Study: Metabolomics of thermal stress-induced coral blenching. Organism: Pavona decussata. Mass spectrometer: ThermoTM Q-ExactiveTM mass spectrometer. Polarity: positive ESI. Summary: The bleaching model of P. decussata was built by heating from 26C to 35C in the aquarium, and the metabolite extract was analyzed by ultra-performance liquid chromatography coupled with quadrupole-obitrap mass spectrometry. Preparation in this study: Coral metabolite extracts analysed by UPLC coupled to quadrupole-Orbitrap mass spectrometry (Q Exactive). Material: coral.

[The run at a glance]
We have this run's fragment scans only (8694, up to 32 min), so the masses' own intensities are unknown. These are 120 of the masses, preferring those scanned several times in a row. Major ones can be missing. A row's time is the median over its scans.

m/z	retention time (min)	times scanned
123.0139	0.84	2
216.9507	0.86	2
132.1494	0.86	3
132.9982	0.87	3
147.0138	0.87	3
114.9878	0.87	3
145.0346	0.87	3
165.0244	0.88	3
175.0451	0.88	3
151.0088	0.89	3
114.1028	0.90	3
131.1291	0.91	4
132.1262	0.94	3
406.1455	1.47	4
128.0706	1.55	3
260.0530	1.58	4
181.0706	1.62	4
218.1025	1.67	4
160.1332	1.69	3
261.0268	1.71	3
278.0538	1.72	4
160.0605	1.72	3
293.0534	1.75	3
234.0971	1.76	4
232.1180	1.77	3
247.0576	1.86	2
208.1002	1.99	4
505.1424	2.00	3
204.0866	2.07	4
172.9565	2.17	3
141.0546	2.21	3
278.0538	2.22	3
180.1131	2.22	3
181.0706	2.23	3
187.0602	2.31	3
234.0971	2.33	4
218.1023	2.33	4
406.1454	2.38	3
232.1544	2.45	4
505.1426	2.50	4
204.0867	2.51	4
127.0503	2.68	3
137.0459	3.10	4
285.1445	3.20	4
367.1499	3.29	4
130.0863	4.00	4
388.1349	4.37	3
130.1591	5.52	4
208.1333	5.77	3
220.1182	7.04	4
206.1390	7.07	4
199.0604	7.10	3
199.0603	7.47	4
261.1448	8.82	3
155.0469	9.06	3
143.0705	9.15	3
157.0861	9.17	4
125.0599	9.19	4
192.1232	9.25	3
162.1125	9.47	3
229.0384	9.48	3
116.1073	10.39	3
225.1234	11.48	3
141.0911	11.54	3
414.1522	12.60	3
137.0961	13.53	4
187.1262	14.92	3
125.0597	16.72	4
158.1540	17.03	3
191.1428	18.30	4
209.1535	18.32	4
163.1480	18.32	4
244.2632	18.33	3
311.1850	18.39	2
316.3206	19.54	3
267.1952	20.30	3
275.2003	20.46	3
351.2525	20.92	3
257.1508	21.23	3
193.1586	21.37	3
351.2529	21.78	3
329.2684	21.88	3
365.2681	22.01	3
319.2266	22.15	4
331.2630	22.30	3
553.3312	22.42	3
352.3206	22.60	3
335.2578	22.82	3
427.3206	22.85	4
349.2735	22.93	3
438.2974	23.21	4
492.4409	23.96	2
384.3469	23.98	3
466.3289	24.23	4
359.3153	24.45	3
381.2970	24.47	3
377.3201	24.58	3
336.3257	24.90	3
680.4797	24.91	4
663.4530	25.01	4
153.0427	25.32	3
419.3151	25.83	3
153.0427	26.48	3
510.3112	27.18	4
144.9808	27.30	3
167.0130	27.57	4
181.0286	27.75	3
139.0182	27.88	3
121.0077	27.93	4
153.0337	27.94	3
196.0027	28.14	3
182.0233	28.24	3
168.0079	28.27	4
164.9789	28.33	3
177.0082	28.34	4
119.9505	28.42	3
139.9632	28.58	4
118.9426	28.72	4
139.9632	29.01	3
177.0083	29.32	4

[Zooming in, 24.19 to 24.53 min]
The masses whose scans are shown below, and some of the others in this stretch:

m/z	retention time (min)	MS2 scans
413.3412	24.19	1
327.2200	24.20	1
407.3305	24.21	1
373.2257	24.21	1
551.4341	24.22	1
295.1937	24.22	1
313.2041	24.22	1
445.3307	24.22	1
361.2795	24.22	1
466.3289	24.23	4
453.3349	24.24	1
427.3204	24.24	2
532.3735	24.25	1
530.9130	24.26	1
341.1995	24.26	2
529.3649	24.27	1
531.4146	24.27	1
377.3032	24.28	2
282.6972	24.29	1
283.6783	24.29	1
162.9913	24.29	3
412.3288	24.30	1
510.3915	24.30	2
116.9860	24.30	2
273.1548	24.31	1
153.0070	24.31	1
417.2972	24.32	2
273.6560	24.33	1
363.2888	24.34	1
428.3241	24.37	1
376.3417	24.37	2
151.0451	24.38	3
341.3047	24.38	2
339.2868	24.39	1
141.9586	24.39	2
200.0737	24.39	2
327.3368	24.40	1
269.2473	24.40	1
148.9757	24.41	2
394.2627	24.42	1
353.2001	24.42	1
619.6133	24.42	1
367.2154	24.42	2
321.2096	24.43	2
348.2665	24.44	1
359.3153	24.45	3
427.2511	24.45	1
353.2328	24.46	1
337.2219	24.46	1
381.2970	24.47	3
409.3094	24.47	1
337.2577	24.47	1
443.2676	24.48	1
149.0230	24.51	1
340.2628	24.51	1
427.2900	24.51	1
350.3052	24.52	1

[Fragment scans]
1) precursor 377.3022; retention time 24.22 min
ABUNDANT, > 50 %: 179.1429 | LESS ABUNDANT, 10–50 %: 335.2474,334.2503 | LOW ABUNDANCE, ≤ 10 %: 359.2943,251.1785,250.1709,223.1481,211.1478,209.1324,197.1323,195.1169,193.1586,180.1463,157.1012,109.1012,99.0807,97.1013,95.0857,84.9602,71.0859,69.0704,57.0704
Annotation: Small ions: 157.1012 C12H13+, 95.0857 C7H11+, 71.0859 C5H11+, 57.0704 C4H9+.

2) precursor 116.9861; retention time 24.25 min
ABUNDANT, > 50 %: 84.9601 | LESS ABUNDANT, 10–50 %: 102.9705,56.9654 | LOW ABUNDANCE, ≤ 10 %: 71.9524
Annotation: Likely inorganic or metal-containing ion.

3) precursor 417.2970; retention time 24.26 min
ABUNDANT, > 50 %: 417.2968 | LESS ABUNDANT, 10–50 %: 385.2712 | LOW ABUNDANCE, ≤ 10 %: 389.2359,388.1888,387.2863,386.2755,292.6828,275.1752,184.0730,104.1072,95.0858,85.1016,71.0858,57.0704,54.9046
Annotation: Ion C24H42NaO4+, likely [M+Na]+ of C24H42O4; structure open.

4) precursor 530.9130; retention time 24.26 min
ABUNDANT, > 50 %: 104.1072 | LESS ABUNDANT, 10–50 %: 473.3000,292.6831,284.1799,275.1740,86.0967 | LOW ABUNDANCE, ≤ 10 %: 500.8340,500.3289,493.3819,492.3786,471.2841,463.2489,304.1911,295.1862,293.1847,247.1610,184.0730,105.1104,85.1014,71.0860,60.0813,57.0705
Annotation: Small ions: 104.1072 C5H14NO+, 86.0967 C5H12N+, 57.0705 C4H9+. Possible markers: 104.1072 (choline).

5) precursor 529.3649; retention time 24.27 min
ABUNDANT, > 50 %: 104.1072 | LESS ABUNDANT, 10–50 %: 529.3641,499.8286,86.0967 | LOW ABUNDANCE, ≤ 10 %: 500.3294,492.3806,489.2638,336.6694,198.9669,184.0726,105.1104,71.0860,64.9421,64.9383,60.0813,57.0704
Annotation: Small ions: 104.1072 C5H14NO+, 86.0967 C5H12N+. Possible markers: 104.1072 (choline).

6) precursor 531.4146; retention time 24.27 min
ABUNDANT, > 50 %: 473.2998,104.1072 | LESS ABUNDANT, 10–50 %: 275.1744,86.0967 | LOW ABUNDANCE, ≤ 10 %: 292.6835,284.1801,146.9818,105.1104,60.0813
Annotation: Small ions: 104.1072 C5H14NO+, 86.0967 C5H12N+. Possible markers: 104.1072 (choline).

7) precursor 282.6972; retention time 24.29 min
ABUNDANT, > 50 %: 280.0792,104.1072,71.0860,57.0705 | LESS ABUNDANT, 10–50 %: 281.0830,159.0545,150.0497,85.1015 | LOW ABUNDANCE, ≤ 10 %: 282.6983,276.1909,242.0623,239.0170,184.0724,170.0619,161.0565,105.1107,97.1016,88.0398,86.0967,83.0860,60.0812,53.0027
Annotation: Small ions: 71.0860 C5H11+, 57.0705 C4H9+.

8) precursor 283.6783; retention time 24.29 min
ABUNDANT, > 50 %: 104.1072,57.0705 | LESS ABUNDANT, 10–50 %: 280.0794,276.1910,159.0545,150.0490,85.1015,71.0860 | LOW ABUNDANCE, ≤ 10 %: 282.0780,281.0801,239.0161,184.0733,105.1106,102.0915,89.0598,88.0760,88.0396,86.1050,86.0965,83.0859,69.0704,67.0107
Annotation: Small ions: 71.0860 C5H11+, 57.0705 C4H9+.

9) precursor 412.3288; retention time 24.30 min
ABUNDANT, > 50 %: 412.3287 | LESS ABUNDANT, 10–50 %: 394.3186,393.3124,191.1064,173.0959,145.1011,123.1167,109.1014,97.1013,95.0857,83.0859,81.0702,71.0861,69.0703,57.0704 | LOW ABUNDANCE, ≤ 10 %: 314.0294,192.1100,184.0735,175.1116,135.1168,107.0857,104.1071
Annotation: Ion formula probably C28H43O2+. The selected precursor is its M+1 isotope peak.

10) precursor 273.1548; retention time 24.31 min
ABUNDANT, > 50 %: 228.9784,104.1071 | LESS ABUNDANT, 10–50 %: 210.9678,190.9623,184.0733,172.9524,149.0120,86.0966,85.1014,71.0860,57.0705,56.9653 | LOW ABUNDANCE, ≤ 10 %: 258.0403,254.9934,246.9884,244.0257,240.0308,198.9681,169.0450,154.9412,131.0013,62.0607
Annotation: Small ions: 104.1071 C5H14NO+, 86.0966 C5H12N+, 71.0860 C5H11+, 62.0607 C2H8NO+, 57.0705 C4H9+. Possible markers: 104.1071 (choline).

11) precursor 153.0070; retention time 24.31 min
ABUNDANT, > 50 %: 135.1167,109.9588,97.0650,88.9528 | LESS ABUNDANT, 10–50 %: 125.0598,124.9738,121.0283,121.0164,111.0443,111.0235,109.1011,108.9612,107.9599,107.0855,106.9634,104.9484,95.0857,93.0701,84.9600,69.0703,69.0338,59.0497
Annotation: No annotation.

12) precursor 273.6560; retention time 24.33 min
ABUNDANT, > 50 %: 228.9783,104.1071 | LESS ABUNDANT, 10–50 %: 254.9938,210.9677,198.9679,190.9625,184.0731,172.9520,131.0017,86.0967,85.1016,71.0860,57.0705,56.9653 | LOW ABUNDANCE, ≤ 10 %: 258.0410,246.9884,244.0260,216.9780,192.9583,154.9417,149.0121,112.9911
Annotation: Small ions: 71.0860 C5H11+, 57.0705 C4H9+.

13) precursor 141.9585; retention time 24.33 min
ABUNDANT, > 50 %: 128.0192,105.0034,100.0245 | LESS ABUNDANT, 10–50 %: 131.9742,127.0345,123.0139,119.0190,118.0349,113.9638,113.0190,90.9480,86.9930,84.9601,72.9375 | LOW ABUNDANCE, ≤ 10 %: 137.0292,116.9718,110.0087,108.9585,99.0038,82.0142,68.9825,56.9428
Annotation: Reads as iron adduct ion (FeC3H4NO2+).

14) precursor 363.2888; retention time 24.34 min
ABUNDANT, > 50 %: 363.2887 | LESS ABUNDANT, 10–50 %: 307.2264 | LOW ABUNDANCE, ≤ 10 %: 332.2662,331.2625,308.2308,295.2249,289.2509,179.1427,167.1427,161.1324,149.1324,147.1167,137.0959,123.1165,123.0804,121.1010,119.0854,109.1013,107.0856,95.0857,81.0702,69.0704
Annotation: The ion is C23H39O3+.

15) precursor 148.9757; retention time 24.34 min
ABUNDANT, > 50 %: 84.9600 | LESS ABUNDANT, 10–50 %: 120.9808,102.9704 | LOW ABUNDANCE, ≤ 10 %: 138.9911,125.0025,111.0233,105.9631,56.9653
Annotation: Losses from the precursor: CO to 120.9808, CH2O2 to 102.9704, CH2O2 + H2O to 84.9600.

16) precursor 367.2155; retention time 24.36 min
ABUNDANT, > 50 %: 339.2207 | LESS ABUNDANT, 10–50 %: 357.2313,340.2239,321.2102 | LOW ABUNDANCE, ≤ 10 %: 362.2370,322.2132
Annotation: Ranked ion formulas (unconfirmed): C17H35O6S+ 0.09. Losses from the precursor: CO to 339.2207, CH2O2 to 321.2102.

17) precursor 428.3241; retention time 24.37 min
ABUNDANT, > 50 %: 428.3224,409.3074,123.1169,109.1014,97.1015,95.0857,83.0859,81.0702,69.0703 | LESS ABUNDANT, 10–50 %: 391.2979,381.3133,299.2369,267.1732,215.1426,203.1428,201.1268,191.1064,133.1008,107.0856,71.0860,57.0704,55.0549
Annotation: The ion is C28H43O3+. The selected precursor is its M+1 isotope peak.

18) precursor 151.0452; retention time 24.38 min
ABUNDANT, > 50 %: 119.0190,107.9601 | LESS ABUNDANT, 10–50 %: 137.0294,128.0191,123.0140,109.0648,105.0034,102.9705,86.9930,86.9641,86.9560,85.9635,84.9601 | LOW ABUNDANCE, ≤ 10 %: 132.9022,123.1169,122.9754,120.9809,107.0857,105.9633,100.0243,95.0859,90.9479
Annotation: Losses from the precursor: C2H4 to 123.0140, CH4O to 119.0190, C2H6O to 105.0034.

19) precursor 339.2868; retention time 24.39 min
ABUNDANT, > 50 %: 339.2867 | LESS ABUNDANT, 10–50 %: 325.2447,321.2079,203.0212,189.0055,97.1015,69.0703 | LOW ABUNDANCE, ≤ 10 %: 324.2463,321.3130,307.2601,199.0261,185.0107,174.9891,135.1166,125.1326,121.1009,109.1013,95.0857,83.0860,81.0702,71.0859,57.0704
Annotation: Ion formula probably C19H40NaO3+. This ion alone may not settle the call.

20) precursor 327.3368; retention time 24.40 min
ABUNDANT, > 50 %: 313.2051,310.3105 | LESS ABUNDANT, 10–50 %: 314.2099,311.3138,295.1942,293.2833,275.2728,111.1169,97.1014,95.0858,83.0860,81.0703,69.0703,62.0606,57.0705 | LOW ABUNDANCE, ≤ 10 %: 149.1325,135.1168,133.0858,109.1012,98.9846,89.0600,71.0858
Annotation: Peaks explained: 310.3105 C20H40NO+, 62.0606 C2H8NO+. Ion formula probably C20H43N2O+.

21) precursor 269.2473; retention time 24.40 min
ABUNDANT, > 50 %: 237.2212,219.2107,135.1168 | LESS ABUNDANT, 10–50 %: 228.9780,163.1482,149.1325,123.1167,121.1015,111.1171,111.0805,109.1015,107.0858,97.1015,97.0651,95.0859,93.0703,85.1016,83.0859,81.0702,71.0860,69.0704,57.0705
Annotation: The ion is C17H33O2+. Likely class: Fatty Acyls.
Candidates for C17H34O3 [M+H-H2O]+, with the chance of each: methyl 7-hydroxyhexadecanoate, CCCCCCCCCC(O)CCCCCC(=O)OC: 0.07 | methyl 10-hydroxyhexadecanoate, CCCCCCC(O)CCCCCCCCC(=O)OC: 0.07 | methyl 8-hydroxyhexadecanoate, CCCCCCCCC(O)CCCCCCC(=O)OC: 0.06 | methyl 6-hydroxyhexadecanoate, CCCCCCCCCCC(O)CCCCC(=O)OC: 0.05 | methyl 9-hydroxyhexadecanoate, CCCCCCCC(O)CCCCCCCC(=O)OC: 0.03 | other: 0.72

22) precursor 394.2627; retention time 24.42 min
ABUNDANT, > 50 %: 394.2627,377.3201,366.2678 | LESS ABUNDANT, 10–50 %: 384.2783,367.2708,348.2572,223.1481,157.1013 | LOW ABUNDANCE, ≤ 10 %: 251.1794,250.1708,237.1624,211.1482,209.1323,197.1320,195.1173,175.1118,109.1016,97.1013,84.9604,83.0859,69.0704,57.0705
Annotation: Losses from the precursor: CO to 366.2678, CH2O2 to 348.2572. Small ions: 157.1013 C12H13+, 69.0704 C5H9+.

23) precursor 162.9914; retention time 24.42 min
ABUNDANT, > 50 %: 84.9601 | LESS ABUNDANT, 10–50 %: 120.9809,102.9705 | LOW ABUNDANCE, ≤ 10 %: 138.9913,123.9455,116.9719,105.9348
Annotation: Likely inorganic or metal-containing ion.

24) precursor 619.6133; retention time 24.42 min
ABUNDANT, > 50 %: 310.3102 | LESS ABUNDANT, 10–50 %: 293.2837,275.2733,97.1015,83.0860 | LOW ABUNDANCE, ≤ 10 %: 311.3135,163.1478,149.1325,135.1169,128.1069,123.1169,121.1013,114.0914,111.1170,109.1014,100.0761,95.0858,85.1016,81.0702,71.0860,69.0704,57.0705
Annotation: Fragment formulas: 310.3102 C20H40NO+, 293.2837 C20H37O+, 275.2733 C20H35+. The ion is C40H79N2O2+.

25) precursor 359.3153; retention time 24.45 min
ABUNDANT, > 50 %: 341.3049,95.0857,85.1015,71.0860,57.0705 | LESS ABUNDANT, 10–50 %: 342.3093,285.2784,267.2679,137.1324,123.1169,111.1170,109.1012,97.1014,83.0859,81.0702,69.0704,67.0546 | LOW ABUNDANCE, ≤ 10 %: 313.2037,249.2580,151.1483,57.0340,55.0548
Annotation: The precursor loses H2O (water) to 341.3049. MG 18:0, C21H42O4, [M+H]+ (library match).

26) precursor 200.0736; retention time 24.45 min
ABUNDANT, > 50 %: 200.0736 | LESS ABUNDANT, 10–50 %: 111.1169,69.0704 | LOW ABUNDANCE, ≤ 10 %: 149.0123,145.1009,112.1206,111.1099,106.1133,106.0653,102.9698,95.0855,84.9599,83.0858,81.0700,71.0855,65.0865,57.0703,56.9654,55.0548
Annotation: Small ions: 106.0653 C7H8N+, 83.0858 C6H11+, 69.0704 C5H9+, 57.0703 C4H9+, 55.0548 C4H7+.

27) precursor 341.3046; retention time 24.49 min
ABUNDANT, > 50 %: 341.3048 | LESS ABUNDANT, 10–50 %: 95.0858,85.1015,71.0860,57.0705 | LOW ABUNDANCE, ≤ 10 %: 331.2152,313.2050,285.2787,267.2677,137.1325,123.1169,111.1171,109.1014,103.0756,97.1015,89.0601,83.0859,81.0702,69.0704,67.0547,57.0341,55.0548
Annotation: Appears at about the same time as scan 25, and together they fit one molecule, C21H42O4, as [M+H]+ there and [M+H-H2O]+ here. The ion is then C21H41O3+.

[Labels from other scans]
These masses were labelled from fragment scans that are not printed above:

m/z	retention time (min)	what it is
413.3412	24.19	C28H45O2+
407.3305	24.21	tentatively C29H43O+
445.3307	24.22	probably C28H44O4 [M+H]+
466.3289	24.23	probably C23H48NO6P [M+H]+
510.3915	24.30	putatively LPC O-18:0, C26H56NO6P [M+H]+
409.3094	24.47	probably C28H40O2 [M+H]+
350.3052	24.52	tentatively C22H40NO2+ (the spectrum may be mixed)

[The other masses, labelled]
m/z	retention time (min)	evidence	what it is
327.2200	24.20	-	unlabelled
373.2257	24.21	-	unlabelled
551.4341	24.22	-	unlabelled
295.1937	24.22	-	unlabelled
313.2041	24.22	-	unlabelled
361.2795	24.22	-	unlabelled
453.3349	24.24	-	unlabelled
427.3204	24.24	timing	probably [M+H-H2O]+ of the molecule that gives 445.3307 (C28H44O4)
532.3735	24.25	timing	probably [M+Na]+ of the molecule that gives 510.3915 (putatively LPC O-18:0)
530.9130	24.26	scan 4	unlabelled
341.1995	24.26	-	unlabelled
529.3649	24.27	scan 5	unlabelled
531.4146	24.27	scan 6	unlabelled
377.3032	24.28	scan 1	unlabelled
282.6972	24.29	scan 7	unlabelled
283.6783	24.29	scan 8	unlabelled
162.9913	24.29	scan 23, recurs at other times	probably an inorganic or metal-containing ion (perhaps background, or a peak's tail)
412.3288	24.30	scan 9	perhaps an isotope peak of C28H43O2+
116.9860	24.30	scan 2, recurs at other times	probably an inorganic or metal-containing ion (perhaps background, or a peak's tail)
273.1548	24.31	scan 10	unlabelled
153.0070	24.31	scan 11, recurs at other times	unlabelled (perhaps background, or a peak's tail)
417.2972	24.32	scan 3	probably C24H42O4 [M+Na]+
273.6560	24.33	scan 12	unlabelled
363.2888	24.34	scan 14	C23H39O3+
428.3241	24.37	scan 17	perhaps an isotope peak of C28H43O3+
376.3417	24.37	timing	probably [M+NH4]+ of the molecule that gives 359.3153 (putatively MG 18:0)
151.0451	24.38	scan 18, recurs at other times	unlabelled (perhaps background, or a peak's tail)
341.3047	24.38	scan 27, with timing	probably [M+H-H2O]+ of the molecule that gives 359.3153 (putatively MG 18:0)
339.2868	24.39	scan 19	tentatively C19H40NaO3+
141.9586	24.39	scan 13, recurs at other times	probably an iron adduct ion (perhaps background, or a peak's tail)
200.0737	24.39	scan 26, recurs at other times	unlabelled (perhaps background, or a peak's tail)
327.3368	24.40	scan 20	tentatively C20H43N2O+
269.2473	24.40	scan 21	C17H33O2+
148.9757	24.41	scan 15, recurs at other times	unlabelled (perhaps background, or a peak's tail)
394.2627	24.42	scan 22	unlabelled
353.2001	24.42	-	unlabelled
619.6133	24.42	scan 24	C40H79N2O2+
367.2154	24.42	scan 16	unlabelled
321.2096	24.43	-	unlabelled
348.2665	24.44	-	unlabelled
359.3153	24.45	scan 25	putatively MG 18:0, C21H42O4 [M+H]+
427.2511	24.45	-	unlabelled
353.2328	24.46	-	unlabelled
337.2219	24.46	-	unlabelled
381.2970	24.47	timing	probably [M+Na]+ of the molecule that gives 359.3153 (putatively MG 18:0)
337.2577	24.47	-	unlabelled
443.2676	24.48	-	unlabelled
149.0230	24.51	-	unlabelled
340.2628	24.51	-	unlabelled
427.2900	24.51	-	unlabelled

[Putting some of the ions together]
- At 24.22 min, 2 masses probably come from one molecule, C28H44O4: 445.3307 [M+H]+ and 427.3204 [M+H-H2O]+.
- At 24.30 min, 2 masses probably come from one molecule, putatively LPC O-18:0 (C26H56NO6P): 510.3915 [M+H]+ and 532.3735 [M+Na]+.
- At 24.45 min, 4 masses probably come from one molecule, putatively MG 18:0 (C21H42O4): 359.3153 [M+H]+, 381.2970 [M+Na]+, 376.3417 [M+NH4]+ and 341.3047 [M+H-H2O]+.